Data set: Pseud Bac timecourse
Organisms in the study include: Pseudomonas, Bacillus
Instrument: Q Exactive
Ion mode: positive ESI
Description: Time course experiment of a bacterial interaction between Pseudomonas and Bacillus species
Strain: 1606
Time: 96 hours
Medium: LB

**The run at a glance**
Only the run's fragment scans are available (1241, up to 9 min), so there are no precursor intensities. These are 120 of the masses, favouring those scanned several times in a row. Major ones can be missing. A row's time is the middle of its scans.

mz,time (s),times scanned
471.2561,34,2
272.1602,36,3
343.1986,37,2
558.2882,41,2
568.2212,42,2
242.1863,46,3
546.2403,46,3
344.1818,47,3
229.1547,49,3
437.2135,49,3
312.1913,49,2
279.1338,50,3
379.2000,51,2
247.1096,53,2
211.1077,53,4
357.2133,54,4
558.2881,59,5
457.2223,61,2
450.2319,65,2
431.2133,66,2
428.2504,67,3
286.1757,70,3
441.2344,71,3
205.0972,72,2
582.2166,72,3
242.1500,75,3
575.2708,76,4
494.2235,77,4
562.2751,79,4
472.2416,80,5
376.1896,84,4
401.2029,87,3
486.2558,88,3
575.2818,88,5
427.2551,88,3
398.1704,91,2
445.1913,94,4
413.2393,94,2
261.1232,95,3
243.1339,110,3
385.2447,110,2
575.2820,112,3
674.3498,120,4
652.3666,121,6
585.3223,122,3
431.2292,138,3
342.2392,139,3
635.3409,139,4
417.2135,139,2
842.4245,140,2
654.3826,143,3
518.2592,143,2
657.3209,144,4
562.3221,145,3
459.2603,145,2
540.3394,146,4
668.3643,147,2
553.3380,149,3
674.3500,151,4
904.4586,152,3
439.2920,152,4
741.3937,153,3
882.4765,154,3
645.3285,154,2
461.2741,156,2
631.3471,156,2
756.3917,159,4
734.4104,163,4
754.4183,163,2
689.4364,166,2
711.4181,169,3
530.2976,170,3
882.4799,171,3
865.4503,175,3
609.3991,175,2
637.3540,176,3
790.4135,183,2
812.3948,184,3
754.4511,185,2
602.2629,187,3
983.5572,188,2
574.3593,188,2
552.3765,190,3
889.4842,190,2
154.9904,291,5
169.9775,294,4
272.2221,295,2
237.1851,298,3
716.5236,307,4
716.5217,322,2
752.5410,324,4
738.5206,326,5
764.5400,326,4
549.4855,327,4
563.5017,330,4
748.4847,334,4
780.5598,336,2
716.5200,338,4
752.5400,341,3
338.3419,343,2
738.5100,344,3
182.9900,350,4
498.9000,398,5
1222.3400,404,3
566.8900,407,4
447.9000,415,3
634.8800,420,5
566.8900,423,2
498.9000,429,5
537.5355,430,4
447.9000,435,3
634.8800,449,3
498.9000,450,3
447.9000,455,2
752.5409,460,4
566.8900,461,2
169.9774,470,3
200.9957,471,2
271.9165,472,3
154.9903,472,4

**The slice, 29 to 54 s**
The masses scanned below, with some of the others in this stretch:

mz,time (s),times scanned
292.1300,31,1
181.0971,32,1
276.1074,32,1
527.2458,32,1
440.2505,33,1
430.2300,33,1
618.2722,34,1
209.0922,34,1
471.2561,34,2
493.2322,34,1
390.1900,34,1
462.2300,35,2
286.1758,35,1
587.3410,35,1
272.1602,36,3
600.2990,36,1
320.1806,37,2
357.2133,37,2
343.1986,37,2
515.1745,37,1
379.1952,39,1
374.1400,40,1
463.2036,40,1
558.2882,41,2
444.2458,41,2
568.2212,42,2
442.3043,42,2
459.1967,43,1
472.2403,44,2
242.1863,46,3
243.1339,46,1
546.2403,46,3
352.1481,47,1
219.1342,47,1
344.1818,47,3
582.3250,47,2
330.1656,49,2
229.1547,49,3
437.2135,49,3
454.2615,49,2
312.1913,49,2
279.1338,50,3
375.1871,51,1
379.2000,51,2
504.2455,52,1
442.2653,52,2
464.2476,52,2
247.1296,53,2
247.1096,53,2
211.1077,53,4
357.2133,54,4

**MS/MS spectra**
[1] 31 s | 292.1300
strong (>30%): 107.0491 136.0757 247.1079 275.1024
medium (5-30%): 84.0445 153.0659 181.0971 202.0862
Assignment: Assigned ions: 275.1024 C14H15N2O4+, 247.1079 C13H15N2O3+, 202.0862 C12H12NO2+, 136.0757 C8H10NO+, 107.0491 C7H7O+, 84.0445 C4H6NO+. Ion formula C14H18N3O4+; adduct and structure open. Likely class: Carboxylic acids and derivatives.
Structure candidates for C14H17N3O4 [M+H]+, most likely first:
- NC(=O)CCC1NC(=O)C(Cc2ccc(O)cc2)NC1=O (in silico): 12%
- not listed: 88%

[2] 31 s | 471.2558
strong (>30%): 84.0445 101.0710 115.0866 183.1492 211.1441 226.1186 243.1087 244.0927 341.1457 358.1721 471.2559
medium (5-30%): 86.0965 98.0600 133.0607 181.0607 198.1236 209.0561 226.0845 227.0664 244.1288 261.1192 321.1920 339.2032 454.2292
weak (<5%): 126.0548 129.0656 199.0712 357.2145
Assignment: Assigned ions: 358.1721 C14H24N5O6+, 243.1087 C9H15N4O4+, 226.1186 C10H16N3O3+, 101.0710 C4H9N2O+. Ion C20H35N6O7+, likely [M+H]+ of C20H34N6O7; structure open. Likely class: Polypeptides.

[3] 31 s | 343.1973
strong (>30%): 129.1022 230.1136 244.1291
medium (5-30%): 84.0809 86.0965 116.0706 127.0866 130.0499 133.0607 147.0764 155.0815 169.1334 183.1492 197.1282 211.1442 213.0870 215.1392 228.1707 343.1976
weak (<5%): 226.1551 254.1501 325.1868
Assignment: Fragments: 244.1291 C10H18N3O4+, 230.1136 C9H16N3O4+, 129.1022 C6H13N2O+. Ion C15H27N4O5+, likely [M+H]+ of C15H26N4O5; structure open.

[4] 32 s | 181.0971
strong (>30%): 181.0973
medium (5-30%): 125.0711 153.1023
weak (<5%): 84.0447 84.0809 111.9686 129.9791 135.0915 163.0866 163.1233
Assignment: Assigned ions: 153.1023 C8H13N2O+, 135.0915 C8H11N2+, 125.0711 C6H9N2O+, 84.0447 C4H6NO+. Ion formula C9H13N2O2+; adduct and structure open.

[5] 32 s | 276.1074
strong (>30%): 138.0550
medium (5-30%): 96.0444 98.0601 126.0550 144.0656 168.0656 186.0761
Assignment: Assigned product ions: 168.0656 C8H10NO3+, 144.0656 C6H10NO3+, 138.0550 C7H8NO2+. Ion formula C11H18NO7+; adduct and structure open. Likely class: Organooxygen compounds.

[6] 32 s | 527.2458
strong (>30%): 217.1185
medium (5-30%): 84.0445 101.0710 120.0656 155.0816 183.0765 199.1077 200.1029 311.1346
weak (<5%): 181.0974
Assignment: Ion C22H35N6O9+, likely [M+H]+ of C22H34N6O9; structure open. Likely class: Polypeptides.
Structure candidates for C22H34N6O9 [M+H]+, most likely first:
- CC(NC(=O)C1CCC(=O)N1)C(=O)NC(CCC(N)=O)C(=O)N1CCCC1C(=O)NC(C(=O)O)C(C)O (in silico): 18%
- not listed: 82%

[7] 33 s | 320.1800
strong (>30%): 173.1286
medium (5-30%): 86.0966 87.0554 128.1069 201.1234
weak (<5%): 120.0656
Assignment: Assigned ions: 201.1234 C9H17N2O3+, 173.1286 C8H17N2O2+, 86.0966 C5H12N+. Ion C13H26N3O6+, likely [M+H]+ of C13H25N3O6; structure open. Likely class: Polypeptides.
Structure candidates for C13H25N3O6 [M+H]+, most likely first:
- Ser-Ile-Thr, CCC(C)C(NC(=O)C(N)CO)C(=O)NC(C(=O)O)C(C)O: 43%
- Ser-Leu-Thr, CC(C)CC(NC(=O)C(N)CO)C(=O)NC(C(=O)O)C(C)O: 7%
- not listed: 50%

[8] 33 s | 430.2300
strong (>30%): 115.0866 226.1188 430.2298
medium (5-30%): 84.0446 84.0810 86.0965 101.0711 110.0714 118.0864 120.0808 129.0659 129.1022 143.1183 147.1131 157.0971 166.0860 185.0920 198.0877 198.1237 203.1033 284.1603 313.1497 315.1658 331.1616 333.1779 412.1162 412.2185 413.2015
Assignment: Fragments: 226.1188 C10H16N3O3+, 198.1237 C9H16N3O2+, 115.0866 C5H11N2O+. Ion C18H32N5O7+, likely [M+H]+ of C18H31N5O7; structure open.
Structure candidates for C18H31N5O7 [M+H]+, most likely first:
- CC(C)C(NC(=O)C(CO)NC(=O)C(CCC(N)=O)NC(=O)C1CCCN1)C(=O)O (in silico): 18%
- not listed: 82%

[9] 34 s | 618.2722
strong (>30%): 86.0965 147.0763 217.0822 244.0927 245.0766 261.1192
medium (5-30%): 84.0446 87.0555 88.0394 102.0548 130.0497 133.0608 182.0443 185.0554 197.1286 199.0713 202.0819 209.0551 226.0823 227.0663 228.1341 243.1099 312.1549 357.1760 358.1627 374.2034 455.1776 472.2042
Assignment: Assigned ions: 261.1192 C9H17N4O5+, 86.0965 C5H12N+. Ion C24H40N7O12+, likely [M+H]+ of C24H39N7O12; structure open. Likely class: Polypeptides.

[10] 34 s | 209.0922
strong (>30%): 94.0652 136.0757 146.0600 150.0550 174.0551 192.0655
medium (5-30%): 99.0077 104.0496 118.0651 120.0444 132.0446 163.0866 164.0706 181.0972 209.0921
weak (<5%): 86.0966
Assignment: [M+H]+, C10H12N2O3, Nc1ccccc1C(=O)CC(N)C(=O)O, Kynurenine [level 2]. Belongs to Organooxygen compounds.

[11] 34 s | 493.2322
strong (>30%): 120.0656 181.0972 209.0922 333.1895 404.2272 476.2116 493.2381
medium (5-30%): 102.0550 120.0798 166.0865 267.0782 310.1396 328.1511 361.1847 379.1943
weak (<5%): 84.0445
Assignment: Low-mass fragments fit 120.0656 C4H10NO3+, 102.0550 C4H8NO2+. No confident formula. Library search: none.

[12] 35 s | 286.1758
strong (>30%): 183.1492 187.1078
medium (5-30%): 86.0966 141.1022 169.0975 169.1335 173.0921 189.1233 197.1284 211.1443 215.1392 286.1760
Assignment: Mass differences fit C2H5NO2 to 211.1443. Assigned ions: 187.1078 C8H15N2O3+, 183.1492 C10H19N2O+. Tentative composition C13H24N3O4+.

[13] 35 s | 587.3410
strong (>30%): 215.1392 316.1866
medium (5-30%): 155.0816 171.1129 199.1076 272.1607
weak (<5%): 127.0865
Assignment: Tentative composition C26H47N6O9+.
Structure candidates for C26H46N6O9 [M+H]+, most likely first:
- CC(C)CC(N)C(=O)NCC(=O)NC(C(=O)N1CCCC1C(=O)NC(C(=O)NC(C(=O)O)C(C)C)C(C)O)C(C)O (in silico): 9%
- CCC(C)C(NC(=O)C(NC(=O)C(N)C(C)O)C(C)O)C(=O)NCC(=O)N1CCCC1C(=O)NC(C(=O)O)C(C)C (in silico): 3%
- not listed: 88%

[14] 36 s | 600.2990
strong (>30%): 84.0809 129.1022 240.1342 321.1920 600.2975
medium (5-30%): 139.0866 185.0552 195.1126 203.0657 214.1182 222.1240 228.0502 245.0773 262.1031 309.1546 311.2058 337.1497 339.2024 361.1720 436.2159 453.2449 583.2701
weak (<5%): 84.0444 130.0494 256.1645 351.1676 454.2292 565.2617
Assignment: Ion C25H42N7O10+, likely [M+H]+ of C25H41N7O10; structure open. Likely class: Peptidomimetics.
Structure candidates for C25H41N7O10 [M+H]+, most likely first:
- CC(C)C(NC(=O)C(CCCCN)NC(=O)C1CCC(=O)N1)C(=O)NC(CC(N)=O)C(=O)NC(CCC(=O)O)C(=O)O (in silico): 13%
- not listed: 87%

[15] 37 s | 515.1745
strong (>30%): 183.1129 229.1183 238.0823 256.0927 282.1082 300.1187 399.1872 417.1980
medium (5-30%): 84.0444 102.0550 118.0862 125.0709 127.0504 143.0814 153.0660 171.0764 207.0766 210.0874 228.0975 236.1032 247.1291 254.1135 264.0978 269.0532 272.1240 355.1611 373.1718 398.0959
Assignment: Fragment formulas: 417.1980 C17H29N4O8+, 282.1082 C12H16N3O5+, 256.0927 C10H14N3O5+, 238.0823 C10H12N3O4+. Ion C17H32N4O12P+, likely [M+H]+ of C17H31N4O12P; structure open.

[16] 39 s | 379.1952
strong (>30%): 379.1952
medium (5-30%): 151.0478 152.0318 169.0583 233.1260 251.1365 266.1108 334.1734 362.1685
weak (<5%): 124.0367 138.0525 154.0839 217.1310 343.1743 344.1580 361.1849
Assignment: Ion C16H28N4NaO5+, likely [M+Na]+ of C16H28N4O5; structure open.

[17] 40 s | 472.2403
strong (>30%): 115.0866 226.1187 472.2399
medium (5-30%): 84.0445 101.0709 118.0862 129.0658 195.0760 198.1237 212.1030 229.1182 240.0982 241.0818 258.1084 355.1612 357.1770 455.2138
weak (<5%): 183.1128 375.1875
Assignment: Assigned ions: 355.1612 C15H23N4O6+, 226.1187 C10H16N3O3+, 115.0866 C5H11N2O+. Ion C20H34N5O8+, likely [M+H]+ of C20H33N5O8; structure open. Likely class: Carboxylic acids and derivatives.
Structure candidates for C20H33N5O8 [M+H]+, most likely first:
- CC(C)C(NC(=O)C(CCC(=O)O)NC(=O)C(CCC(N)=O)NC(=O)C1CCCN1)C(=O)O (in silico): 17%
- not listed: 83%

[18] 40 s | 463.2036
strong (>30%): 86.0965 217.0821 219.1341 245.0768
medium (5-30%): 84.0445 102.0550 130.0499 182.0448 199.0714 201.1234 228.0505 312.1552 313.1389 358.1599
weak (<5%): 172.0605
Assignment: Ion C18H31N4O10+, likely [M+H]+ of C18H30N4O10; structure open. Likely class: Polypeptides.
Structure candidates for C18H30N4O10 [M+H]+, most likely first:
- CC(C)CC(NC(=O)C(CCC(=O)O)NC(=O)C(N)CC(=O)O)C(=O)NC(CO)C(=O)O (in silico): 6%
- CCC(C)C(NC(=O)C(CCC(=O)O)NC(=O)C(N)CC(=O)O)C(=O)NC(CO)C(=O)O (in silico): 4%
- not listed: 90%

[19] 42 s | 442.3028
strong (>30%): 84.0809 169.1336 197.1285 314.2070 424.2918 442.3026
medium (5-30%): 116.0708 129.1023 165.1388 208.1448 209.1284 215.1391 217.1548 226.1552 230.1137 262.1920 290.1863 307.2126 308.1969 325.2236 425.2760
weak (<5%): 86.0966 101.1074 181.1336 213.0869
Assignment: Fragments: 169.1336 C9H17N2O+, 84.0809 C5H10N+. Ion C21H40N5O5+, likely [M+H]+ of C21H39N5O5; structure open.
Structure candidates for C21H39N5O5 [M+H]+, most likely first:
- CC(C)C(NC(=O)C(NC(=O)C1CCCN1C(=O)C(N)CCCCN)C(C)C)C(=O)O (in silico): 16%
- not listed: 84%

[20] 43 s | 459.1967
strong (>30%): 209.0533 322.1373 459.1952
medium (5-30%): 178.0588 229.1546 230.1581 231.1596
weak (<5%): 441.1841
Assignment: Ion formula C19H28N6NaO6+; adduct and structure open. This ion alone may not settle the call.

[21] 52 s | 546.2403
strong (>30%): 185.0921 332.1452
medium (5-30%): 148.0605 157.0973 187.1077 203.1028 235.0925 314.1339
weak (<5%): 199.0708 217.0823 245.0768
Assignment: Ion C22H36N5O11+, likely [M+H]+ of C22H35N5O11; structure open. Likely class: Polypeptides.
Structure candidates for C22H35N5O11 [M+H]+, most likely first:
- CC(C)C(NC(=O)C(N)CC(=O)O)C(=O)N1CCCC1C(=O)NC(CO)C(=O)NC(CCC(=O)O)C(=O)O (in silico): 13%
- CC(C)C(N)C(=O)NC(CC(=O)O)C(=O)N1CCCC1C(=O)NC(CO)C(=O)NC(CCC(=O)O)C(=O)O (in silico): 3%
- not listed: 84%

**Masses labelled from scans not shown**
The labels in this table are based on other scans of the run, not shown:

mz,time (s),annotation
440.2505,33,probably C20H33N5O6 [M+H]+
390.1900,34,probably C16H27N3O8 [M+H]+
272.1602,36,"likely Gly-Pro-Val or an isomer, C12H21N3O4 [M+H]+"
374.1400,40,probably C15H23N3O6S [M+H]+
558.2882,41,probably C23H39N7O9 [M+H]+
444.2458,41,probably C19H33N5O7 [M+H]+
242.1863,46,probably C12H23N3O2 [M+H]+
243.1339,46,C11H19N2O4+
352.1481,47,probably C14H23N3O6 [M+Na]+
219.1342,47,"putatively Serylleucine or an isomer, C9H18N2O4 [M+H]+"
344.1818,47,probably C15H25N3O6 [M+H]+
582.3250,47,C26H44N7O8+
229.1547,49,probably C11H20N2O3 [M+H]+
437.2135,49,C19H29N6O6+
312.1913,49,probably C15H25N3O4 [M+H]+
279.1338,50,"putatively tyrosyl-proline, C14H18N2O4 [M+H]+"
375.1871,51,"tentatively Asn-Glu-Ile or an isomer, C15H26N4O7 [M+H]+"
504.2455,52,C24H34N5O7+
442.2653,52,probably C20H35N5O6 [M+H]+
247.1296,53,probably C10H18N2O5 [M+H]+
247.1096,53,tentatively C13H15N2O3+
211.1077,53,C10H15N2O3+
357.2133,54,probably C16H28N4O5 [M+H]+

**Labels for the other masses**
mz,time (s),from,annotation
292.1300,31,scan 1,C14H18N3O4+
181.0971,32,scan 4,C9H13N2O2+
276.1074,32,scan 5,C11H18NO7+
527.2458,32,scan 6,probably C22H34N6O9 [M+H]+
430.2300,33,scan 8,probably C18H31N5O7 [M+H]+
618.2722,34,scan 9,probably C24H39N7O12 [M+H]+
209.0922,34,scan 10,"putatively Kynurenine, C10H12N2O3 [M+H]+"
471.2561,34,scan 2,probably C20H34N6O7 [M+H]+
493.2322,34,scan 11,not assigned
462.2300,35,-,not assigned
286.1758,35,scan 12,tentatively C13H24N3O4+
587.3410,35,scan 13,tentatively C26H47N6O9+
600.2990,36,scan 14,probably C25H41N7O10 [M+H]+
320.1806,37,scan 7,probably C13H25N3O6 [M+H]+
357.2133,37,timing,probably [M+H]+ of the molecule that gives 379.1952 (C16H28N4O5)
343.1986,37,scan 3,probably C15H26N4O5 [M+H]+
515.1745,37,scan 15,probably C17H31N4O12P [M+H]+
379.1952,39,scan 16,probably C16H28N4O5 [M+Na]+
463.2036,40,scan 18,probably C18H30N4O10 [M+H]+
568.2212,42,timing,probably [M+Na]+ of the molecule that gives 546.2403 (C22H35N5O11)
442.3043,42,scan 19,probably C21H39N5O5 [M+H]+
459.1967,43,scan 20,probably C19H28N6NaO6+
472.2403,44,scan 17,probably C20H33N5O8 [M+H]+
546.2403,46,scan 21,probably C22H35N5O11 [M+H]+
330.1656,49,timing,probably [M+H]+ of the molecule that gives 352.1481 (C14H23N3O6)
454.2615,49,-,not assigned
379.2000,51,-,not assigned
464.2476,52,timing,probably [M+Na]+ of the molecule that gives 442.2653 (C20H35N5O6)

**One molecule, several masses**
- At 39 s, 2 masses probably come from one molecule, C16H28N4O5: 379.1952 [M+Na]+ and 357.2133 [M+H]+.
- At 46 s, 2 masses probably come from one molecule, C22H35N5O11: 546.2403 [M+H]+ and 568.2212 [M+Na]+.
- At 47 s, 2 masses probably come from one molecule, C14H23N3O6: 352.1481 [M+Na]+ and 330.1656 [M+H]+.
- At 52 s, 2 masses probably come from one molecule, C20H35N5O6: 442.2653 [M+H]+ and 464.2476 [M+Na]+.